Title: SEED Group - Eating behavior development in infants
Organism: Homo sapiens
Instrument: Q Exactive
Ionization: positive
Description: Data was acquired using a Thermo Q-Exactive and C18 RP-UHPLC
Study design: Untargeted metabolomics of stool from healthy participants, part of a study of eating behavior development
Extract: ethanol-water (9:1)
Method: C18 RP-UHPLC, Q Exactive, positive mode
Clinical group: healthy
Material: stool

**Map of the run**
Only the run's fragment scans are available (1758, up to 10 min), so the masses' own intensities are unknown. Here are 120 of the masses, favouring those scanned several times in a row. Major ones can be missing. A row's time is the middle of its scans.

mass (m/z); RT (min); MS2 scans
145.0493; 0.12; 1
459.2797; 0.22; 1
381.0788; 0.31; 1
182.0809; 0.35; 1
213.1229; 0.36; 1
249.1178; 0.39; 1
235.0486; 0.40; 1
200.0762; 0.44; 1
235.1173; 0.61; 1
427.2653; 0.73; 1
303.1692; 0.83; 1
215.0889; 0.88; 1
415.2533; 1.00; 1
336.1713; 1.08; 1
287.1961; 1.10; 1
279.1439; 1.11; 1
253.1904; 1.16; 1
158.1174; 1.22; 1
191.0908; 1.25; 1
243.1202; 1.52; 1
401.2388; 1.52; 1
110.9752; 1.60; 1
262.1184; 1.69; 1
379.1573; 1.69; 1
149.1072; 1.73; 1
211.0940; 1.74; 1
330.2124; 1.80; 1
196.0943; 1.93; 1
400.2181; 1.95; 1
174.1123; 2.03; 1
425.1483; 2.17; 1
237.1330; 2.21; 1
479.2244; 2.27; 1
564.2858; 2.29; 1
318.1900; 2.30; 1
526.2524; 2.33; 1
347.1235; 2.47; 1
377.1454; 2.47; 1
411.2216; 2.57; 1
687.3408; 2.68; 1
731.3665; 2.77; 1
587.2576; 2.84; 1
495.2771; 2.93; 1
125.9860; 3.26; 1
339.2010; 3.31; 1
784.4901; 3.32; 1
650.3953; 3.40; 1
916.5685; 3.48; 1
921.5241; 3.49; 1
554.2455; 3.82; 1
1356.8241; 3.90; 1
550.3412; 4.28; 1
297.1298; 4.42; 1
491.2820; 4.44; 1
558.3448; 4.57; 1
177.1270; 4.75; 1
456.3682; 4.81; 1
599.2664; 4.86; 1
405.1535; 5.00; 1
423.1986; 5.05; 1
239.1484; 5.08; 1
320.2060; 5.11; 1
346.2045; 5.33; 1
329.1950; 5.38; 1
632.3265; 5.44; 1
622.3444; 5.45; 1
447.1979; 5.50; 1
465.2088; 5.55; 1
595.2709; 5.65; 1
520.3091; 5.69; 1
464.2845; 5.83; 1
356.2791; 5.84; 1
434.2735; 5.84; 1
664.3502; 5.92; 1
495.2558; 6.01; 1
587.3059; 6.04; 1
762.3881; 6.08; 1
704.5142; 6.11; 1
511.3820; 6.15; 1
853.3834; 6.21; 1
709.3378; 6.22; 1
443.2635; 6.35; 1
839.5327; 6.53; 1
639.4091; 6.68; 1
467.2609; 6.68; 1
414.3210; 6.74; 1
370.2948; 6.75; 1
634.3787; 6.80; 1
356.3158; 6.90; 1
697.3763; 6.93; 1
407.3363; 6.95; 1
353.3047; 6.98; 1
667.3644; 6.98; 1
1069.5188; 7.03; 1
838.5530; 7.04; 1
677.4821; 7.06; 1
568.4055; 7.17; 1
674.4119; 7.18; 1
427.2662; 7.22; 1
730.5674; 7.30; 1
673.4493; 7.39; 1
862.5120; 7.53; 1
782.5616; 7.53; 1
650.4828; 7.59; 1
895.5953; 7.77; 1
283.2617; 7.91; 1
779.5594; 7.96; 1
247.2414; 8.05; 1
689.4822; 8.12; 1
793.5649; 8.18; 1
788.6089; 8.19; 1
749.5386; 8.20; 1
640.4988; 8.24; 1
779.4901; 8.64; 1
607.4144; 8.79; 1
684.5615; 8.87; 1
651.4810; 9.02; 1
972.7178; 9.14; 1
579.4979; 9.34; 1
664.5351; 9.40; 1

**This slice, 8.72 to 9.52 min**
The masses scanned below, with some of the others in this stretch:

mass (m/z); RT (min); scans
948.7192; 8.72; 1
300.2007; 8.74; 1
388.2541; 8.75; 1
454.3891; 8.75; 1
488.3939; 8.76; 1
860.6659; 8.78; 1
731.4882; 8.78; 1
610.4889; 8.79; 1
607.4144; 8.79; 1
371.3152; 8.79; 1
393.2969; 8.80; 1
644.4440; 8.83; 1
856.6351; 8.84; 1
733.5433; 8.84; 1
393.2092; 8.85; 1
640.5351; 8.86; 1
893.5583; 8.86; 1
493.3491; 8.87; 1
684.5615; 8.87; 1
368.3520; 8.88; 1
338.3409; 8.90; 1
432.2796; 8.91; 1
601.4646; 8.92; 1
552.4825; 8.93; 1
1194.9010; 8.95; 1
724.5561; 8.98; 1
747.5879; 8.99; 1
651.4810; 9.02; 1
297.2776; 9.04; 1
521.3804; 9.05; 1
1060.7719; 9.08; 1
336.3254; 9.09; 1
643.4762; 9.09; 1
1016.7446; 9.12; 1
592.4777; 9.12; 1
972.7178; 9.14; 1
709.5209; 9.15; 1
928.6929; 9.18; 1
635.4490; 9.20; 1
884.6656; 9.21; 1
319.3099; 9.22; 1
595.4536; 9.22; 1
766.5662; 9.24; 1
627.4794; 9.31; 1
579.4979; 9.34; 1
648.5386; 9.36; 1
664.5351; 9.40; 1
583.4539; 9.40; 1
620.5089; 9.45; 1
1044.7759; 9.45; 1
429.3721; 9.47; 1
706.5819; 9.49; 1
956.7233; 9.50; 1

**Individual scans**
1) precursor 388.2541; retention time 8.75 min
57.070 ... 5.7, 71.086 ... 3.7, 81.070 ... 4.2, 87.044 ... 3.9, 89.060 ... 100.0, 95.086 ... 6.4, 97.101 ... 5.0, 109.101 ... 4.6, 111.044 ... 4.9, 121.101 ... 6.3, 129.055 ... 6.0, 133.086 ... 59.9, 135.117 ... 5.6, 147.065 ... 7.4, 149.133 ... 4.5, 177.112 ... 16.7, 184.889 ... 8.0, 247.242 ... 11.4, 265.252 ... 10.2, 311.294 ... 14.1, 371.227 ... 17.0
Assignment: [M+NH4]+ of C16H34O9, probably Octaethylene glycol, OCCOCCOCCOCCOCCOCCOCCOCCO. (p = 0.86). Likely class: Organooxygen compounds.
Ranked candidates for C16H34O9 [M+NH4]+: Octaethylene glycol, OCCOCCOCCOCCOCCOCCOCCOCCO (0.86); something else (0.14)
Peak assignments: 57.070 = C4H9+; 81.070 = C6H9+; 89.060 = C4H9O2+; 95.086 = C7H11+; 97.101 = C7H13+; 109.101 = C8H13+; 111.044 = C6H7O2+; 121.101 = C9H13+; 129.055 = C6H9O3+; 135.117 = C10H15+; 147.065 = C6H11O4+; 149.133 = C11H17+; 177.112 = C8H17O4+; 371.227 = C16H35O9+

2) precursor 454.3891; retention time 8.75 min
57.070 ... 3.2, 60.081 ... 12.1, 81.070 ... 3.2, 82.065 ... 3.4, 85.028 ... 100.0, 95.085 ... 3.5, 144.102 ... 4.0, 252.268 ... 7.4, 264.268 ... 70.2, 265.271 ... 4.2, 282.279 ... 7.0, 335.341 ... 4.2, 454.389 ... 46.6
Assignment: [M+H]+ of CAR 20:1, C27H51NO4 (rule-based lipid annotation). Double-bond position and branching are not determined.
Peak assignments: 60.081 = C3H10N+; 85.028 = C4H5O2+; 252.268 = C17H34N+; 264.268 = C18H34N+; 282.279 = C18H36NO+; 454.389 = precursor

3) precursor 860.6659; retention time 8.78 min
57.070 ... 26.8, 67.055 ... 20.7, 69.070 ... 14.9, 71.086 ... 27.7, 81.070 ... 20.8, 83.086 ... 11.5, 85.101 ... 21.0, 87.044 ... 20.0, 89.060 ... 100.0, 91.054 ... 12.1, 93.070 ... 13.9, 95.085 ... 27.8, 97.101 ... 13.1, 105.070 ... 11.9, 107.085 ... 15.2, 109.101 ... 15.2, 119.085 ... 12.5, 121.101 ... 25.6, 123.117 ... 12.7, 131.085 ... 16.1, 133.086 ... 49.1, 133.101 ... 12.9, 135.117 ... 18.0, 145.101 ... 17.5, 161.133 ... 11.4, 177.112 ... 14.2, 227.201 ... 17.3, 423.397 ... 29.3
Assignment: Ion formula probably C44H94NO14+. (p = 0.67).
Ranked candidates for C44H90O14 [M+NH4]+: CCCCCCCCCCCCCCCCCCOCCOCCOCCOCCOCCOCCOCCOCCOCCOCCOCCOCCOCCO (0.29); something else (0.71)
Peak assignments: 57.070 = C4H9+; 67.055 = C5H7+; 69.070 = C5H9+; 71.086 = C5H11+; 81.070 = C6H9+; 83.086 = C6H11+; 85.101 = C6H13+; 87.044 = C4H7O2+; 89.060 = C4H9O2+; 91.054 = C7H7+; 93.070 = C7H9+; 95.085 = C7H11+; 97.101 = C7H13+; 105.070 = C8H9+; 107.085 = C8H11+; 109.101 = C8H13+; 119.085 = C9H11+; 121.101 = C9H13+; 123.117 = C9H15+; 131.085 = C10H11+; 135.117 = C10H15+; 145.101 = C11H13+; 161.133 = C12H17+; 177.112 = C8H17O4+; 227.201 = C14H27O2+; 423.397 = C31H51+

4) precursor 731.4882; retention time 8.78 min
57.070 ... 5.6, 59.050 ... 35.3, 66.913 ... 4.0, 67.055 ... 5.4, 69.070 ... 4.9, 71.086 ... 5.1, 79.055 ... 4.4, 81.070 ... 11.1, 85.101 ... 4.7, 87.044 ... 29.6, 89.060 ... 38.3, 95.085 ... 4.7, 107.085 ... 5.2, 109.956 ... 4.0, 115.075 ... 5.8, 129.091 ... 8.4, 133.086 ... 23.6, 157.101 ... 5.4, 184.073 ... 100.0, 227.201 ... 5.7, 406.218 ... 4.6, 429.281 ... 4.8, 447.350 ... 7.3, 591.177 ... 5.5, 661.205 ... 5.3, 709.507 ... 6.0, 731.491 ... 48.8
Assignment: Low-mass fragments fit 157.101 C12H13+, 129.091 C7H13O2+, 115.075 C6H11O2+, 107.085 C8H11+, 89.060 C4H9O2+, 87.044 C4H7O2+, 81.070 C6H9+, 71.086 C5H11+, 67.055 C5H7+, 59.050 C3H7O+, 57.070 C4H9+. Often a marker: 89.060 (polyethylene glycol unit); isomers are possible. No formula scored well. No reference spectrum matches.

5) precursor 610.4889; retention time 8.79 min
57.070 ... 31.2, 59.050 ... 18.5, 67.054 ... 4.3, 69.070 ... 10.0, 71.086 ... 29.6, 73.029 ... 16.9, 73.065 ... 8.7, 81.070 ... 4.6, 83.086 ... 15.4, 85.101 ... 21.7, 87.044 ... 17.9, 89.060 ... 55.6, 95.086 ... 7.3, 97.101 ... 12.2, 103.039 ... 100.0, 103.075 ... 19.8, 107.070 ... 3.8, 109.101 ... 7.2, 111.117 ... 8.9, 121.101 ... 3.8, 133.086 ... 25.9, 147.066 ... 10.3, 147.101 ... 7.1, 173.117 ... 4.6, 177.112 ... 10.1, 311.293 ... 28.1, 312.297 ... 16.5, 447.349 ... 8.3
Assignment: [M+NH4]+ of C32H64O9; probably CCCCCCCCCCCCCCCCCCOCCOCCOCCOCCOCCOCCOCC(=O)O or a near isomer. (p = 0.71).
Peak assignments: 57.070 = C4H9+; 59.050 = C3H7O+; 67.054 = C5H7+; 69.070 = C5H9+; 71.086 = C5H11+; 73.029 = C3H5O2+; 73.065 = C4H9O+; 81.070 = C6H9+; 83.086 = C6H11+; 85.101 = C6H13+; 87.044 = C4H7O2+; 95.086 = C7H11+; 97.101 = C7H13+; 103.039 = C4H7O3+; 103.075 = C5H11O2+; 109.101 = C8H13+; 111.117 = C8H15+; 147.066 = C6H11O4+; 147.101 = C7H15O3+; 173.117 = C9H17O3+; 311.293 = C20H39O2+

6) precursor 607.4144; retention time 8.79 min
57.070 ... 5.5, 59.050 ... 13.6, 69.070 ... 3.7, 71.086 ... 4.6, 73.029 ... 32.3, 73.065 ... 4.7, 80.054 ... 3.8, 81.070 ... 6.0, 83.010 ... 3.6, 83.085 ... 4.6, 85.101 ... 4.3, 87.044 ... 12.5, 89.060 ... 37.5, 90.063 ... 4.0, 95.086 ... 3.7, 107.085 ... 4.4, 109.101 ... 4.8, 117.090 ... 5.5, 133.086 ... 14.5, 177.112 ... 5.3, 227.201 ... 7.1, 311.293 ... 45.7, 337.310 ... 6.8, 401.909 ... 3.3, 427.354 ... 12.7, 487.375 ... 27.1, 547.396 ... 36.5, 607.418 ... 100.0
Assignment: Ion C33H60NaO8+, likely [M+Na]+ of C33H60O8; structure open. (p = 0.89).
Peak assignments: 57.070 = C4H9+; 59.050 = C3H7O+; 69.070 = C5H9+; 71.086 = C5H11+; 73.029 = C3H5O2+; 73.065 = C4H9O+; 81.070 = C6H9+; 83.010 = C2H4NaO2+; 83.085 = C6H11+; 85.101 = C6H13+; 87.044 = C4H7O2+; 95.086 = C7H11+; 107.085 = C8H11+; 109.101 = C8H13+; 117.090 = C6H13O2+; 227.201 = C14H27O2+; 311.293 = C20H39O2+; 337.310 = C22H41O2+; 427.354 = C27H48NaO2+; 487.375 = C29H52NaO4+; 547.396 = C31H56NaO6+; 607.418 = precursor

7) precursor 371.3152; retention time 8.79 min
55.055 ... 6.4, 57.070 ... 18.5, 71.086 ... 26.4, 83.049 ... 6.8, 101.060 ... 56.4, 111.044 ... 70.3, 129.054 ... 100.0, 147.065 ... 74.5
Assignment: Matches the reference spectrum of Di(2-ethylhexyl) adipate. Formula C22H42O4, ion [M+H]+, structure CCCCC(CC)COC(=O)CCCCC(=O)OCC(CC)CCCC.
Peak assignments: 55.055 = C4H7+; 57.070 = C4H9+; 71.086 = C5H11+; 83.049 = C5H7O+; 101.060 = C5H9O2+; 111.044 = C6H7O2+; 129.054 = C6H9O3+; 147.065 = C6H11O4+

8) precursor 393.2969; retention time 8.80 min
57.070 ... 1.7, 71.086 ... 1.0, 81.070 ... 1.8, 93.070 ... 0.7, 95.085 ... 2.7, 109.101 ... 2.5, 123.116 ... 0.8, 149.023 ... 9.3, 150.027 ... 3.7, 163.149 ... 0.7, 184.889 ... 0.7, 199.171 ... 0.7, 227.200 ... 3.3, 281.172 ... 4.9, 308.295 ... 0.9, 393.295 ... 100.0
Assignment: Appears at about the same time as scan 7, and the two masses fit one molecule, C22H42O4, as [M+H]+ there and [M+Na]+ here. The ion is then C22H42NaO4+.
Peak assignments: 57.070 = C4H9+; 71.086 = C5H11+; 81.070 = C6H9+; 93.070 = C7H9+; 95.085 = C7H11+; 109.101 = C8H13+; 123.116 = C9H15+; 163.149 = C12H19+; 227.200 = C14H27O2+; 281.172 = C14H26NaO4+; 393.295 = precursor

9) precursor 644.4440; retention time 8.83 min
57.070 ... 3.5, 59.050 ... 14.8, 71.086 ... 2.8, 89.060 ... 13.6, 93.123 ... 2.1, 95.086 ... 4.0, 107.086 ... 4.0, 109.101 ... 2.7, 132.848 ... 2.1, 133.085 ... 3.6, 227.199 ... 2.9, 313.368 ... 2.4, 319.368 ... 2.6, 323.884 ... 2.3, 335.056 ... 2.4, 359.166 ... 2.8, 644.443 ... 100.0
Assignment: Low-mass fragments fit 109.101 C8H13+, 107.086 C8H11+, 95.086 C7H11+, 89.060 C4H9O2+, 71.086 C5H11+, 59.050 C3H7O+, 57.070 C4H9+. Often a marker: 89.060 (polyethylene glycol unit); isomers are possible. No formula scored well. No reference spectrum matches.

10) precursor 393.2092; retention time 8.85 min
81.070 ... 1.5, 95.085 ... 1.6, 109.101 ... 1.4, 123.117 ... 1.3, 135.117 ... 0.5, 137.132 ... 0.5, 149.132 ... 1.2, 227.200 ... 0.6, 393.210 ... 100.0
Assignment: [M+Na]+ of C16H34O9, probably Octaethylene glycol, OCCOCCOCCOCCOCCOCCOCCOCCO. (p = 0.82). Likely class: Organooxygen compounds. This ion alone may not settle the call.
Peak assignments: 81.070 = C6H9+; 95.085 = C7H11+; 109.101 = C8H13+; 123.117 = C9H15+; 135.117 = C10H15+; 137.132 = C10H17+; 149.132 = C11H17+; 227.200 = C14H27O2+; 393.210 = precursor

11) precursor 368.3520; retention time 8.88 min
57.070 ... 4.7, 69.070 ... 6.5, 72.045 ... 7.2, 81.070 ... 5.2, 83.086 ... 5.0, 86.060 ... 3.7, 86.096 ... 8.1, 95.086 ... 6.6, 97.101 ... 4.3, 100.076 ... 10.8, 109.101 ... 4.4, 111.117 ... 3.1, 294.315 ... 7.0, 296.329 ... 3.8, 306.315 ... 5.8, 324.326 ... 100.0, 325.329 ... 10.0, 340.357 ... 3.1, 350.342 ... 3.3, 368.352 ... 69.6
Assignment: Composition C23H46NO2+; not identified further. (p = 0.99).
Peak assignments: 57.070 = C4H9+; 69.070 = C5H9+; 72.045 = C3H6NO+; 81.070 = C6H9+; 83.086 = C6H11+; 86.096 = C5H12N+; 95.086 = C7H11+; 97.101 = C7H13+; 100.076 = C5H10NO+; 109.101 = C8H13+; 294.315 = C20H40N+; 306.315 = C21H40N+; 324.326 = C21H42NO+; 368.352 = precursor

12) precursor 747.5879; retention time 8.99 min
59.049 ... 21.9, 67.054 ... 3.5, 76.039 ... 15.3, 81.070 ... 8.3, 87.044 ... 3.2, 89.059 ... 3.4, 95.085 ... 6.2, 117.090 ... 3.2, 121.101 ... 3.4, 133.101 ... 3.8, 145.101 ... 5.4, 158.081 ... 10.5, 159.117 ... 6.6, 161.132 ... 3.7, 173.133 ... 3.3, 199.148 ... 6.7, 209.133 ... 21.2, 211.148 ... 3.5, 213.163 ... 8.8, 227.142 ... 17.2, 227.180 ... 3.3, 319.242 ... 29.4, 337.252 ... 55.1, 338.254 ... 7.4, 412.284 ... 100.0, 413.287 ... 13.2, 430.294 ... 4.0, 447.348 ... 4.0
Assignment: Low-mass fragments fit 159.117 C12H15+, 158.081 C7H12NO3+, 145.101 C11H13+, 95.085 C7H11+, 81.070 C6H9+, 76.039 C2H6NO2+, 59.049 C3H7O+. No formula scored well. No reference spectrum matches.

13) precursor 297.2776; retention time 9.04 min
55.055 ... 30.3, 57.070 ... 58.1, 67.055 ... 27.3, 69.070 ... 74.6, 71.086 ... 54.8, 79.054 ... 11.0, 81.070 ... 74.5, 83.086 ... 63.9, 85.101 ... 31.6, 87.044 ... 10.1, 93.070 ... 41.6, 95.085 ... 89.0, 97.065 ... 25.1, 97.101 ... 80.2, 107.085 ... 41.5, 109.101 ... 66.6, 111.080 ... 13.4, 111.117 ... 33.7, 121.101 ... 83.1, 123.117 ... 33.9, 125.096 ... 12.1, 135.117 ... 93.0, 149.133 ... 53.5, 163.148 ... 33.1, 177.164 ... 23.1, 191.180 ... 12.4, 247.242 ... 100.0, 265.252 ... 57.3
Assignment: Composition C19H37O2+; not identified further. (p = 1.00).
Peak assignments: 55.055 = C4H7+; 57.070 = C4H9+; 67.055 = C5H7+; 69.070 = C5H9+; 71.086 = C5H11+; 79.054 = C6H7+; 81.070 = C6H9+; 83.086 = C6H11+; 85.101 = C6H13+; 87.044 = C4H7O2+; 93.070 = C7H9+; 95.085 = C7H11+; 97.065 = C6H9O+; 97.101 = C7H13+; 107.085 = C8H11+; 109.101 = C8H13+; 111.080 = C7H11O+; 111.117 = C8H15+; 121.101 = C9H13+; 123.117 = C9H15+; 125.096 = C8H13O+; 135.117 = C10H15+; 149.133 = C11H17+; 163.148 = C12H19+; 247.242 = C18H31+; 265.252 = C18H33O+

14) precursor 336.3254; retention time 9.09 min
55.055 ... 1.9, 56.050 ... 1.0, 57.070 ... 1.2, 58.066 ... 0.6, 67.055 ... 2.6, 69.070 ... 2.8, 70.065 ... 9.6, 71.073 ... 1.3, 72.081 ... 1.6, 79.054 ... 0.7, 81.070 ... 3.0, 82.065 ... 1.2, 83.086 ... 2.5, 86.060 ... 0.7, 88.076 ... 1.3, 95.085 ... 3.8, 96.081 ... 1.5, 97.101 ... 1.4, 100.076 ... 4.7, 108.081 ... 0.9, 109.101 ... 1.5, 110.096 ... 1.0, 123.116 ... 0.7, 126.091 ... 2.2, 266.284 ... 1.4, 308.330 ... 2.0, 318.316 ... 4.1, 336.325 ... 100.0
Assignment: Ion C22H42NO+, likely [M+H]+ of C22H41NO; structure open. (p = 0.81).
Peak assignments: 55.055 = C4H7+; 56.050 = C3H6N+; 57.070 = C4H9+; 58.066 = C3H8N+; 67.055 = C5H7+; 69.070 = C5H9+; 70.065 = C4H8N+; 72.081 = C4H10N+; 79.054 = C6H7+; 81.070 = C6H9+; 82.065 = C5H8N+; 83.086 = C6H11+; 86.060 = C4H8NO+; 88.076 = C4H10NO+; 95.085 = C7H11+; 96.081 = C6H10N+; 97.101 = C7H13+; 100.076 = C5H10NO+; 108.081 = C7H10N+; 109.101 = C8H13+; 110.096 = C7H12N+; 123.116 = C9H15+; 126.091 = C7H12NO+; 266.284 = C18H36N+; 308.330 = C21H42N+; 318.316 = C22H40N+; 336.325 = precursor

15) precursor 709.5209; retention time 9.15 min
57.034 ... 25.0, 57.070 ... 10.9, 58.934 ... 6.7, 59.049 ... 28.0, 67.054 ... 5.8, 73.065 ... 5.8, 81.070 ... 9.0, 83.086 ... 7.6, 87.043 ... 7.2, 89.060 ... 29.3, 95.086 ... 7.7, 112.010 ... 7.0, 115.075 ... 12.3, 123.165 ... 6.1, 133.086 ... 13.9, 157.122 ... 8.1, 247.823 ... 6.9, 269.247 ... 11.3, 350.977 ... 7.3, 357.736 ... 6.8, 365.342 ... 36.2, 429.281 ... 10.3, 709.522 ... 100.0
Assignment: Low-mass fragments fit 157.122 C9H17O2+, 115.075 C6H11O2+, 95.086 C7H11+, 89.060 C4H9O2+, 87.043 C4H7O2+, 83.086 C6H11+, 81.070 C6H9+, 73.065 C4H9O+, 67.054 C5H7+, 59.049 C3H7O+, 57.070 C4H9+, 57.034 C3H5O+. Often a marker: 89.060 (polyethylene glycol unit); isomers are possible. Formula candidates: C39H74NaO9+ 0.10. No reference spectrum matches.

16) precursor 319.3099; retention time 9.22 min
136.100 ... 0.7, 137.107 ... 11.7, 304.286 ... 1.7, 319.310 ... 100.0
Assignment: Composition C21H39N2+; not identified further. (p = 1.00).
Peak assignments: 137.107 = C8H13N2+; 304.286 = C20H36N2+•; 319.310 = precursor

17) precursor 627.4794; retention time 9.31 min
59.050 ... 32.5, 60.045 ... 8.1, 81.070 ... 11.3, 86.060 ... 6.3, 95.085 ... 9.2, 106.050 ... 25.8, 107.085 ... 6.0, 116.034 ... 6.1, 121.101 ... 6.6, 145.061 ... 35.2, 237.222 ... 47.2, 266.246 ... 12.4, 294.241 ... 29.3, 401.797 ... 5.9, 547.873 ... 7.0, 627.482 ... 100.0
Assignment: Low-mass fragments fit 145.061 C5H9N2O3+, 121.101 C9H13+, 116.034 C4H6NO3+, 107.085 C8H11+, 106.050 C3H8NO3+, 95.085 C7H11+, 86.060 C4H8NO+, 81.070 C6H9+, 60.045 C2H6NO+, 59.050 C3H7O+. No formula scored well. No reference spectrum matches.

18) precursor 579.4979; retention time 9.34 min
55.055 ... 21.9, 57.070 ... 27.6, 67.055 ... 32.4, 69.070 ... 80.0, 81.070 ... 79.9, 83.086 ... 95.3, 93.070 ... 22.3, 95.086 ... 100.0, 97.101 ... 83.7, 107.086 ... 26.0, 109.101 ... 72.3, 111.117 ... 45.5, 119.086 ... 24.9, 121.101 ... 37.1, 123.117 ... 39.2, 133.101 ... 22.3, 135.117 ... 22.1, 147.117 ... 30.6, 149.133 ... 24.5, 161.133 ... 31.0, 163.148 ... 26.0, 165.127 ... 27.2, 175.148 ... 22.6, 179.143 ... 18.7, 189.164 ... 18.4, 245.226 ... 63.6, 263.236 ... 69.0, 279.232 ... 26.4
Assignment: Ion formula probably C36H67O5+. This ion alone may not settle the call. (p = 0.83).
Peak assignments: 55.055 = C4H7+; 57.070 = C4H9+; 67.055 = C5H7+; 69.070 = C5H9+; 81.070 = C6H9+; 83.086 = C6H11+; 93.070 = C7H9+; 95.086 = C7H11+; 97.101 = C7H13+; 107.086 = C8H11+; 109.101 = C8H13+; 111.117 = C8H15+; 119.086 = C9H11+; 121.101 = C9H13+; 123.117 = C9H15+; 135.117 = C10H15+; 147.117 = C11H15+; 149.133 = C11H17+; 161.133 = C12H17+; 163.148 = C12H19+; 165.127 = C11H17O+; 175.148 = C13H19+; 179.143 = C12H19O+; 189.164 = C14H21+; 245.226 = C18H29+; 263.236 = C18H31O+; 279.232 = C18H31O2+

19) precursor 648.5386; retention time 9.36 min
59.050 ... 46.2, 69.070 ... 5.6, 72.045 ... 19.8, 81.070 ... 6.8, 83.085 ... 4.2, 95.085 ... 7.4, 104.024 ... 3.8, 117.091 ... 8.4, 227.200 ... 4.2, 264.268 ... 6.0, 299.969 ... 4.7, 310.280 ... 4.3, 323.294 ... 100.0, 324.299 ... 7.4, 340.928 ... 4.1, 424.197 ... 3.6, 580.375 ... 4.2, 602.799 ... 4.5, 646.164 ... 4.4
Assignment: Low-mass fragments fit 117.091 C6H13O2+, 95.085 C7H11+, 81.070 C6H9+, 72.045 C3H6NO+, 69.070 C5H9+, 59.050 C3H7O+. Formula candidates: C36H74NO8+ 0.45. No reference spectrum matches.

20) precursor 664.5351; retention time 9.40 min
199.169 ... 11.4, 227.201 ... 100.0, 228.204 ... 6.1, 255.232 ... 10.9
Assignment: Ion C36H74NO9+, likely [M+NH4]+ of C36H70O9; structure open. (p = 0.93).
Peak assignments: 199.169 = C12H23O2+; 227.201 = C14H27O2+; 255.232 = C16H31O2+

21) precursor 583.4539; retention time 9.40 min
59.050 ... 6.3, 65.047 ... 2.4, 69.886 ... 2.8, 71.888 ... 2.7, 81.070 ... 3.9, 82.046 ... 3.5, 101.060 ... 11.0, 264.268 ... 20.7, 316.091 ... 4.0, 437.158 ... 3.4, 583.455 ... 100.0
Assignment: Low-mass fragments fit 101.060 C5H9O2+, 81.070 C6H9+, 59.050 C3H7O+. No formula scored well. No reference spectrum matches.

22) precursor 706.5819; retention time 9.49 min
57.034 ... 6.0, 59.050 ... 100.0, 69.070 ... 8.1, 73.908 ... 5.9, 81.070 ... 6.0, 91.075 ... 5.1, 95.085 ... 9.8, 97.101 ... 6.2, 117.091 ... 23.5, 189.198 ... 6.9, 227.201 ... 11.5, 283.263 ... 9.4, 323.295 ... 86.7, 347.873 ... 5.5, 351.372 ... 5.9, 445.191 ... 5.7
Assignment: Formula candidates: C39H80NO9+ 0.86. If C39H80NO9+: fragment formulas: 323.295 C21H39O2+, 283.263 C18H35O2+, 227.201 C14H27O2+, 117.091 C6H13O2+, 97.101 C7H13+, 95.085 C7H11+, 91.075 C4H11O2+, 81.070 C6H9+, 69.070 C5H9+, 59.050 C3H7O+, 57.034 C3H5O+. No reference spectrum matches.

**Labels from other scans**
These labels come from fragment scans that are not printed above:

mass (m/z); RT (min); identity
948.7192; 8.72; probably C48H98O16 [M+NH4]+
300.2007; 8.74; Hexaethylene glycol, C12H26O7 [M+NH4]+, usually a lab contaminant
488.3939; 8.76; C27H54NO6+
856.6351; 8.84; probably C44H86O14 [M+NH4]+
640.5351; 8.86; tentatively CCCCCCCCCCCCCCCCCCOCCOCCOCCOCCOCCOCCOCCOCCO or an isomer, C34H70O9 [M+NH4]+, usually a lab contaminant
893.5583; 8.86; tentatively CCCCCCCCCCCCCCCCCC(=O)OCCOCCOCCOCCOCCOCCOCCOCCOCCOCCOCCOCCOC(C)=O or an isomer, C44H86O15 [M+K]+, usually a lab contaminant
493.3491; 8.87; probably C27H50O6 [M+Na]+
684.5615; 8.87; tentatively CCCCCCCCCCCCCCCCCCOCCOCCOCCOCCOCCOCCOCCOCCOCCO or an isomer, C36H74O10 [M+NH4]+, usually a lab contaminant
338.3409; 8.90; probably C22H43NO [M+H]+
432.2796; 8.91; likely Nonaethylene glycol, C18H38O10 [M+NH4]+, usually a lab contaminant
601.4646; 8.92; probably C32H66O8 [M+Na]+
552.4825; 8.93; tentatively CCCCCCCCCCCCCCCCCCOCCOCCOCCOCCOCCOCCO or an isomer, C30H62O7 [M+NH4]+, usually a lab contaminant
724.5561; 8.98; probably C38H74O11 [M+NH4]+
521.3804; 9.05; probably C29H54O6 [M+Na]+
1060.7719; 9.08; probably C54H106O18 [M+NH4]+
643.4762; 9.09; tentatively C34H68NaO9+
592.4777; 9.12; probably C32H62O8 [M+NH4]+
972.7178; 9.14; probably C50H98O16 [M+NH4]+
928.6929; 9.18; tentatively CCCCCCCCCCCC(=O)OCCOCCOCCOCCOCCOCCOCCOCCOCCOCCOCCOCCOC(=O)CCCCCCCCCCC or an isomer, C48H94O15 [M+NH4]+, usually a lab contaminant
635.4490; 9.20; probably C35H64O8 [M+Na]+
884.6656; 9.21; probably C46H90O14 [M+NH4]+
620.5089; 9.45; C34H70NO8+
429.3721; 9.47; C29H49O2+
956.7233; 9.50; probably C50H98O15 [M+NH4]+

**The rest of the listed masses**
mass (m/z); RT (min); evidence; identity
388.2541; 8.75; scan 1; likely Octaethylene glycol, C16H34O9 [M+NH4]+, usually a lab contaminant
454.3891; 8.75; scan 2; CAR 20:1, C27H51NO4 [M+H]+
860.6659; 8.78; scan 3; tentatively C44H94NO14+
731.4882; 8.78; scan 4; unknown
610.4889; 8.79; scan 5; likely CCCCCCCCCCCCCCCCCCOCCOCCOCCOCCOCCOCCOCC(=O)O or an isomer, C32H64O9 [M+NH4]+, usually a lab contaminant
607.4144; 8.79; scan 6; probably C33H60O8 [M+Na]+
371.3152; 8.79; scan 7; putatively Di(2-ethylhexyl) adipate, C22H42O4 [M+H]+, usually a lab contaminant
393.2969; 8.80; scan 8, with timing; probably [M+Na]+ of the molecule that gives 371.3152 (putatively Di(2-ethylhexyl) adipate), usually a lab contaminant
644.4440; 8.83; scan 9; unknown
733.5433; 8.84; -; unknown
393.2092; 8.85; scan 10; likely Octaethylene glycol, C16H34O9 [M+Na]+, usually a lab contaminant
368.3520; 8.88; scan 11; C23H46NO2+
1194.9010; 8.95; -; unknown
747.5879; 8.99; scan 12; unknown
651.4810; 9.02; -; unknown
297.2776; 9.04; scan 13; C19H37O2+
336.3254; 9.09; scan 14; probably C22H41NO [M+H]+
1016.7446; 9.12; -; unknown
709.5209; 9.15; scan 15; unknown
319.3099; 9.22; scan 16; C21H39N2+
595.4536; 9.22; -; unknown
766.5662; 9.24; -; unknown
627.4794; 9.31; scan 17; unknown
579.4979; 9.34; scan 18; tentatively C36H67O5+
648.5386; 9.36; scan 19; unknown
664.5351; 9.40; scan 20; probably C36H70O9 [M+NH4]+
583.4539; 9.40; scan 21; unknown
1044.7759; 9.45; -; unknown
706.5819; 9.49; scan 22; unknown

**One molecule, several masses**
- At 8.79 min, 2 masses probably come from one molecule, putatively Di(2-ethylhexyl) adipate (C22H42O4), usually a lab contaminant: 371.3152 [M+H]+ and 393.2969 [M+Na]+.